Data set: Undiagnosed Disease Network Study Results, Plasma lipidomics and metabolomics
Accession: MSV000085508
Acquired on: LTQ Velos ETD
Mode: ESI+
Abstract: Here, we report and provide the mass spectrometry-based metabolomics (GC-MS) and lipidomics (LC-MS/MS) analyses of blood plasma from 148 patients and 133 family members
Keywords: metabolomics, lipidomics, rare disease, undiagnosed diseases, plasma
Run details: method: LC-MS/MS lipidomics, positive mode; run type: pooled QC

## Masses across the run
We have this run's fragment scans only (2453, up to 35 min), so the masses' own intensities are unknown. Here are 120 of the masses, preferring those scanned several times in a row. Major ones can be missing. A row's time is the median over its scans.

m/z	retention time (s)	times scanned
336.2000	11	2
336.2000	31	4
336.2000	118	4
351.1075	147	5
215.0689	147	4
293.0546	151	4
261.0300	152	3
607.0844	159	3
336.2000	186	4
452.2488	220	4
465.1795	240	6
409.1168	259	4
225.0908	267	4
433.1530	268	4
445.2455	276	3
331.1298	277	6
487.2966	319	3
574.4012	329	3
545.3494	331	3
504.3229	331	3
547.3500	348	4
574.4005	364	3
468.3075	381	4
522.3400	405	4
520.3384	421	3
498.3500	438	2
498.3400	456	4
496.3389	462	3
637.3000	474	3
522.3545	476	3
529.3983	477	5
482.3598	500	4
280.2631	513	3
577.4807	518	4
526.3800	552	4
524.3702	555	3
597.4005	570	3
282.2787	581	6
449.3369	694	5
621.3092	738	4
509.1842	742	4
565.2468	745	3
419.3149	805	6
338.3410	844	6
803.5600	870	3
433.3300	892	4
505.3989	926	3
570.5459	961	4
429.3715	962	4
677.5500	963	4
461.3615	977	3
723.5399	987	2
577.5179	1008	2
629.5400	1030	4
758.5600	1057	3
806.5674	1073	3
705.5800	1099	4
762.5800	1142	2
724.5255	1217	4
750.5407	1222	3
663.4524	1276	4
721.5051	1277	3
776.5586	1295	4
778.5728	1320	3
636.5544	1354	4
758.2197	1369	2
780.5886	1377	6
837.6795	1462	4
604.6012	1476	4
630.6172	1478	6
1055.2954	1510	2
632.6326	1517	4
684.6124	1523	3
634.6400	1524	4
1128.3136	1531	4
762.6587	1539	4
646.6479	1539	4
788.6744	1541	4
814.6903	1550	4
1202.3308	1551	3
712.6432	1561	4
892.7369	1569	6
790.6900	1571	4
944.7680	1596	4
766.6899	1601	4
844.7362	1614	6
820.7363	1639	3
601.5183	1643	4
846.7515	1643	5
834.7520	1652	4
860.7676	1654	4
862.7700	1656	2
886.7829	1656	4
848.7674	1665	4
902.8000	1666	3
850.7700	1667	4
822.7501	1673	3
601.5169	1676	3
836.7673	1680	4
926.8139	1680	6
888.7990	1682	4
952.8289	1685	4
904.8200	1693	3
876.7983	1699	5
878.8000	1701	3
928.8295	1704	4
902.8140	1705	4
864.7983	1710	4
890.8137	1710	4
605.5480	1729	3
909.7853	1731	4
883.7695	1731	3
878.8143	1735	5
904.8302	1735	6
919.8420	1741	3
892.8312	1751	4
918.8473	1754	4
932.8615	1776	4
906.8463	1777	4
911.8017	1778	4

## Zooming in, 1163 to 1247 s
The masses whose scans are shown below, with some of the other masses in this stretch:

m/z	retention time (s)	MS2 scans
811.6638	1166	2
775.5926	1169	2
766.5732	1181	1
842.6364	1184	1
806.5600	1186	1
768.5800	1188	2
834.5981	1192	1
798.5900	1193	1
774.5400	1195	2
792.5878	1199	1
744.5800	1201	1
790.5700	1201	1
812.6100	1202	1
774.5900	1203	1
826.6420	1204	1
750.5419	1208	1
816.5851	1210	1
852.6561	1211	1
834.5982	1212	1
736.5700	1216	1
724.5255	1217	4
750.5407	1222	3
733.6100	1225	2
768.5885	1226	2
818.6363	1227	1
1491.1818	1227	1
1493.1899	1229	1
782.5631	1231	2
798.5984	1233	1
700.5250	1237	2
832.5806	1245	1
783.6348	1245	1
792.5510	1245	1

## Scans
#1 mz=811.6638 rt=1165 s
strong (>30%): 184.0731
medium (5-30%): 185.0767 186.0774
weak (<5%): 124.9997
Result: A weak lead: SM 42:3;O2, C47H91N2O6P, [M+H]+.
Fragment ions:
184.0731: C5H15NO4P+

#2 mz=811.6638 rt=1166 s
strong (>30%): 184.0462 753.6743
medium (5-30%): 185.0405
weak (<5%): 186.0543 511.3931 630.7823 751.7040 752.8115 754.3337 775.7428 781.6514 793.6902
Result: Likely the lipid SM 42:3;O2 (C47H91N2O6P, [M+H]+). A better scan would help confirm this.
Fragment ions:
186.0543: C11H8NO2+

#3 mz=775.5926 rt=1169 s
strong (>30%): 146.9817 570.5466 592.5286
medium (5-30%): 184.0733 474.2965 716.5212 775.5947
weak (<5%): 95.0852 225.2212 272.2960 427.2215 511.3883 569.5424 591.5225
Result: Tentative composition C42H84N2O8P+. A better scan would help confirm this.
Fragment ions:
184.0733: C5H15NO4P+
474.2965: C24H45NO6P+
570.5466: C35H72NO4+
592.5286: C37H70NO4+ (C5H14NO4P lost)
716.5212: C39H75NO8P+ (C3H9N lost)
775.5947: C42H84N2O8P+ precursor

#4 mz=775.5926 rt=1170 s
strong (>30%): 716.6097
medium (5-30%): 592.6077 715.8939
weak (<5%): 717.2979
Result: Tentative composition C42H84N2O8P+. A better scan would help confirm this.

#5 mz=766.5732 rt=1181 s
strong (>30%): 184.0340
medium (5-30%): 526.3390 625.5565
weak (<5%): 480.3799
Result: Tentative composition C44H81NO7P+. A better scan would help confirm this. Much of the strong signal is not assigned to this ion.

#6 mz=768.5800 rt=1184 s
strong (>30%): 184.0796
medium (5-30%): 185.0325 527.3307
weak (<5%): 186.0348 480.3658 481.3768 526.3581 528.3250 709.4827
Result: Tentative composition C44H81NO7P+. The selected precursor is its M+2 isotope peak.

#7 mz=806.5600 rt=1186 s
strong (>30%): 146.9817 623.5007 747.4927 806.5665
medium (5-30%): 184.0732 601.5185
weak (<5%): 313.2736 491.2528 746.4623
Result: Likely the lipid PC 36:3 (C44H82NO8P, [M+Na]+). A better scan would help confirm this.
Fragment ions:
146.9817: C2H5NaO4P+
747.4927: C41H73NaO8P+ (C3H9N lost)
806.5665: C44H82NNaO8P+ precursor

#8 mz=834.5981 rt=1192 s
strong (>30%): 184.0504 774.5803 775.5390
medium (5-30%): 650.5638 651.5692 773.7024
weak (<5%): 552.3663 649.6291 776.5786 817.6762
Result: Tentative composition C48H85NO8P+. A better scan would help confirm this.

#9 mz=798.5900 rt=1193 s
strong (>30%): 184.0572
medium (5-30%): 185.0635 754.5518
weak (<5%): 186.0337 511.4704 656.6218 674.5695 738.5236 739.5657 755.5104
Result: Tentative composition C45H83NO8P+. The selected precursor is its M+2 isotope peak.

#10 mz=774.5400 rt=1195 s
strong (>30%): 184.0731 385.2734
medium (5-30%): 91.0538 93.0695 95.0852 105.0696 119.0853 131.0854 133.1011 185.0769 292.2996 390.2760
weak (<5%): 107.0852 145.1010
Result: Composition C45H77NO7P+; not identified further.
Fragment ions:
91.0538: C7H7+
93.0695: C7H9+
95.0852: C7H11+
105.0696: C8H9+
107.0852: C8H11+
119.0853: C9H11+
131.0854: C10H11+
133.1011: C10H13+
145.1010: C11H13+
184.0731: C5H15NO4P+
292.2996: C20H38N+
385.2734: C25H37O3+
390.2760: C20H41NO4P+

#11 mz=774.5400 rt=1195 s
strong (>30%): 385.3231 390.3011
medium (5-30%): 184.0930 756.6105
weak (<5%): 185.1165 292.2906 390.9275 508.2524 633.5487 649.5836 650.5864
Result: A weak lead: PE 40:6, C45H78NO8P, [M+H-H2O]+.
Fragment ions:
390.3011: C24H40NO3+

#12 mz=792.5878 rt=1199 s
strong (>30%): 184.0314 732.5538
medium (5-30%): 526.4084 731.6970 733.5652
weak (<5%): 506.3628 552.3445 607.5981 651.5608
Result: C46H83NO7P+; most likely C46H82NO7P as [M+H]+. No structure assigned. Likely class: Glycerophospholipids.

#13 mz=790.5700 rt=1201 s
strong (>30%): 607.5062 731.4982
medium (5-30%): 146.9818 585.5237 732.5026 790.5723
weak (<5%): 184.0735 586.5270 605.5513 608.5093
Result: C44H82NNaO7P+; most likely C44H82NO7P as [M+Na]+. No structure assigned. Likely class: Glycerophospholipids.
Fragment ions:
146.9818: C2H5NaO4P+
731.4982: C41H73NaO7P+ (C3H9N lost)
790.5723: C44H82NNaO7P+ precursor

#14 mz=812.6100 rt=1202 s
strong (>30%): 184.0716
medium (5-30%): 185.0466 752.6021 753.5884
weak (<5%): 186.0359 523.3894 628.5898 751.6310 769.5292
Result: phosphatidylcholine; PC 38:3; C46H86NO8P; [M+H]+.
Fragment ions:
185.0466: C11H7NO2+•

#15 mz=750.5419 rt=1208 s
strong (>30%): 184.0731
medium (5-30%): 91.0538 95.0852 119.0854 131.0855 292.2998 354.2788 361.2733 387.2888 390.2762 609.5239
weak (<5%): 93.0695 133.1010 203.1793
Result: Composition C43H77NO7P+; not identified further.
Fragment ions:
91.0538: C7H7+
93.0695: C7H9+
95.0852: C7H11+
119.0854: C9H11+
131.0855: C10H11+
133.1010: C10H13+
184.0731: C5H15NO4P+
203.1793: C15H23+
292.2998: C20H38N+
354.2788: C24H36NO+
361.2733: C23H37O3+
387.2888: C25H39O3+
390.2762: C20H41NO4P+
609.5239: C41H69O3+ (C2H8NO4P lost)

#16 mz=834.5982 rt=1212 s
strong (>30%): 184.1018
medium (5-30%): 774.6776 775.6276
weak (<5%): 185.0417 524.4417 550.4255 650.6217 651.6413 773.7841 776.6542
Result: Composition C48H85NO8P+; not identified further. A better scan would help confirm this.

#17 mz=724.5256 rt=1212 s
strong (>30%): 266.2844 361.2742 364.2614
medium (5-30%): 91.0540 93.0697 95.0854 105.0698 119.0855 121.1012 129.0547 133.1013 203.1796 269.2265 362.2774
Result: Composition C41H75NO7P+; not identified further.
Fragment ions:
91.0540: C7H7+
93.0697: C7H9+
95.0854: C7H11+
105.0698: C8H9+
119.0855: C9H11+
121.1012: C9H13+
129.0547: C6H9O3+
133.1013: C10H13+
203.1796: C15H23+
266.2844: C18H36N+
269.2265: C20H29+
361.2742: C23H37O3+

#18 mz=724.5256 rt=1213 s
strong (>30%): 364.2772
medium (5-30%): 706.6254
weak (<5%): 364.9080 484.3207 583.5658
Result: A weak lead: PE 36:3, C41H76NO8P, [M+H-H2O]+. A better scan would help confirm this.

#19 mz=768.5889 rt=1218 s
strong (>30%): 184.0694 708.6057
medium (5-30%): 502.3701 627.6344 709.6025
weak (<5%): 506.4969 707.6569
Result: Tentative composition C44H83NO7P+. A better scan would help confirm this.

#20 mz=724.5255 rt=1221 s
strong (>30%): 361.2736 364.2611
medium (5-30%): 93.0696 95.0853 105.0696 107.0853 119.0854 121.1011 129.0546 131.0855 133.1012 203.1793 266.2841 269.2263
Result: Composition C41H75NO7P+; not identified further.
Fragment ions:
93.0696: C7H9+
95.0853: C7H11+
105.0696: C8H9+
107.0853: C8H11+
119.0854: C9H11+
121.1011: C9H13+
129.0546: C6H9O3+
131.0855: C10H11+
133.1012: C10H13+
203.1793: C15H23+
266.2841: C18H36N+
269.2263: C20H29+
361.2736: C23H37O3+

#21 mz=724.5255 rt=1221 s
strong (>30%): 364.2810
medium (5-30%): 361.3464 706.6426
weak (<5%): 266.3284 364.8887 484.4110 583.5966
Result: Tentative composition C41H75NO7P+. A better scan would help confirm this.

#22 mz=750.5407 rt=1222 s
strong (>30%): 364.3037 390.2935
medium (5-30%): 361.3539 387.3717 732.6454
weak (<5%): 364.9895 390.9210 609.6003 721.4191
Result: Composition C43H77NO7P+; not identified further. A better scan would help confirm this.

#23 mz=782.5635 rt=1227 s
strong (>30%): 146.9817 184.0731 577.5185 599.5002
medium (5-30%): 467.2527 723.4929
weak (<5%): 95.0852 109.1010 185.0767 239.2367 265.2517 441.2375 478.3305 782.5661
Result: [M+Na]+ of PC 34:1, C42H82NO8P.
Fragment ions:
146.9817: C2H5NaO4P+
467.2527: C23H41NaO6P+
723.4929: C39H73NaO8P+ (C3H9N lost)
782.5661: C42H82NNaO8P+ precursor

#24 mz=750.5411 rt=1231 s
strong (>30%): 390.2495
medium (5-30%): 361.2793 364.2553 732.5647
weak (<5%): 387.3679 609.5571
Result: Tentative composition C43H77NO7P+. A better scan would help confirm this.

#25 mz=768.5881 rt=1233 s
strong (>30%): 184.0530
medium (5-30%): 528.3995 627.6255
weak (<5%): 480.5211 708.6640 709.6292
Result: Tentative composition C44H83NO7P+. A better scan would help confirm this.

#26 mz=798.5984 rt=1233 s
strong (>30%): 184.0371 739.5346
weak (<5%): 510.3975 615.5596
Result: Tentative composition C45H85NO8P+. A better scan would help confirm this. Much of the strong signal is not assigned to this ion.

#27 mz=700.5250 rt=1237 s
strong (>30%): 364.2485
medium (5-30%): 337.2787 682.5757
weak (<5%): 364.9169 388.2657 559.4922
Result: Likely the lipid PE 34:1 (C39H76NO8P, [M+H-H2O]+). A better scan would help confirm this.
Fragment ions:
364.2485: C21H34NO4+

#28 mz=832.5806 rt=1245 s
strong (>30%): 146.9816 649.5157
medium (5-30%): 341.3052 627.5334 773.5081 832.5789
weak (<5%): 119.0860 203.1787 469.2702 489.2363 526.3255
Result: A weak lead: PC 38:4, C46H84NO8P, [M+Na]+.
Fragment ions:
146.9816: C2H5NaO4P+
341.3052: C21H41O3+
489.2363: C25H39NaO6P+
773.5081: C43H75NaO8P+ (C3H9N lost)
832.5789: C46H84NNaO8P+ precursor

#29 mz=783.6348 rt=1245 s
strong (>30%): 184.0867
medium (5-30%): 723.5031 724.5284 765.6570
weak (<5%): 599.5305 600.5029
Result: Composition C45H88N2O6P+; not identified further. A better scan would help confirm this.

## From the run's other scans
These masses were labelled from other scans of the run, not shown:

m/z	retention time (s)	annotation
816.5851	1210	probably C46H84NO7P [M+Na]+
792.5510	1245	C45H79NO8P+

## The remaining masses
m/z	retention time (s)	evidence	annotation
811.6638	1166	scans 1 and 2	likely SM 42:3;O2, C47H91N2O6P [M+H]+
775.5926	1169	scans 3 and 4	tentatively C42H84N2O8P+
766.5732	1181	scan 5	tentatively C44H81NO7P+ (the spectrum may be mixed)
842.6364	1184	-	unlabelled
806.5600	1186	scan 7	likely PC 36:3, C44H82NO8P [M+Na]+
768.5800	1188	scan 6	perhaps an isotope peak of C44H81NO7P+
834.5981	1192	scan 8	tentatively C48H85NO8P+
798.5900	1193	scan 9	perhaps an isotope peak of C45H83NO8P+
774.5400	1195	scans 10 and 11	tentatively PE 40:6, C45H78NO8P [M+H-H2O]+
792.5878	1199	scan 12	probably C46H82NO7P [M+H]+
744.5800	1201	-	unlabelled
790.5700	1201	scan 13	probably C44H82NO7P [M+Na]+
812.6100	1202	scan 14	PC 38:3, C46H86NO8P [M+H]+
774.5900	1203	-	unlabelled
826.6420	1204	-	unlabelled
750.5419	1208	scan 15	C43H77NO7P+
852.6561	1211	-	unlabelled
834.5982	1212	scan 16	probably C48H85NO8P+
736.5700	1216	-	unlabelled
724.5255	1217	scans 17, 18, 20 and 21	tentatively PE 36:3, C41H76NO8P [M+H-H2O]+
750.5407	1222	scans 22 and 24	probably C43H77NO7P+
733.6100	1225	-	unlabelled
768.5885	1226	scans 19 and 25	tentatively C44H83NO7P+
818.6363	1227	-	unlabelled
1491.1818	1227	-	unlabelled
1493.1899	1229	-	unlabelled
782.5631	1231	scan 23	PC 34:1, C42H82NO8P [M+Na]+
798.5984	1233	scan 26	tentatively C45H85NO8P+ (the spectrum may be mixed)
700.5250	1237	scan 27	likely PE 34:1, C39H76NO8P [M+H-H2O]+
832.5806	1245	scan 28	tentatively PC 38:4, C46H84NO8P [M+Na]+
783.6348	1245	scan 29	probably C45H88N2O6P+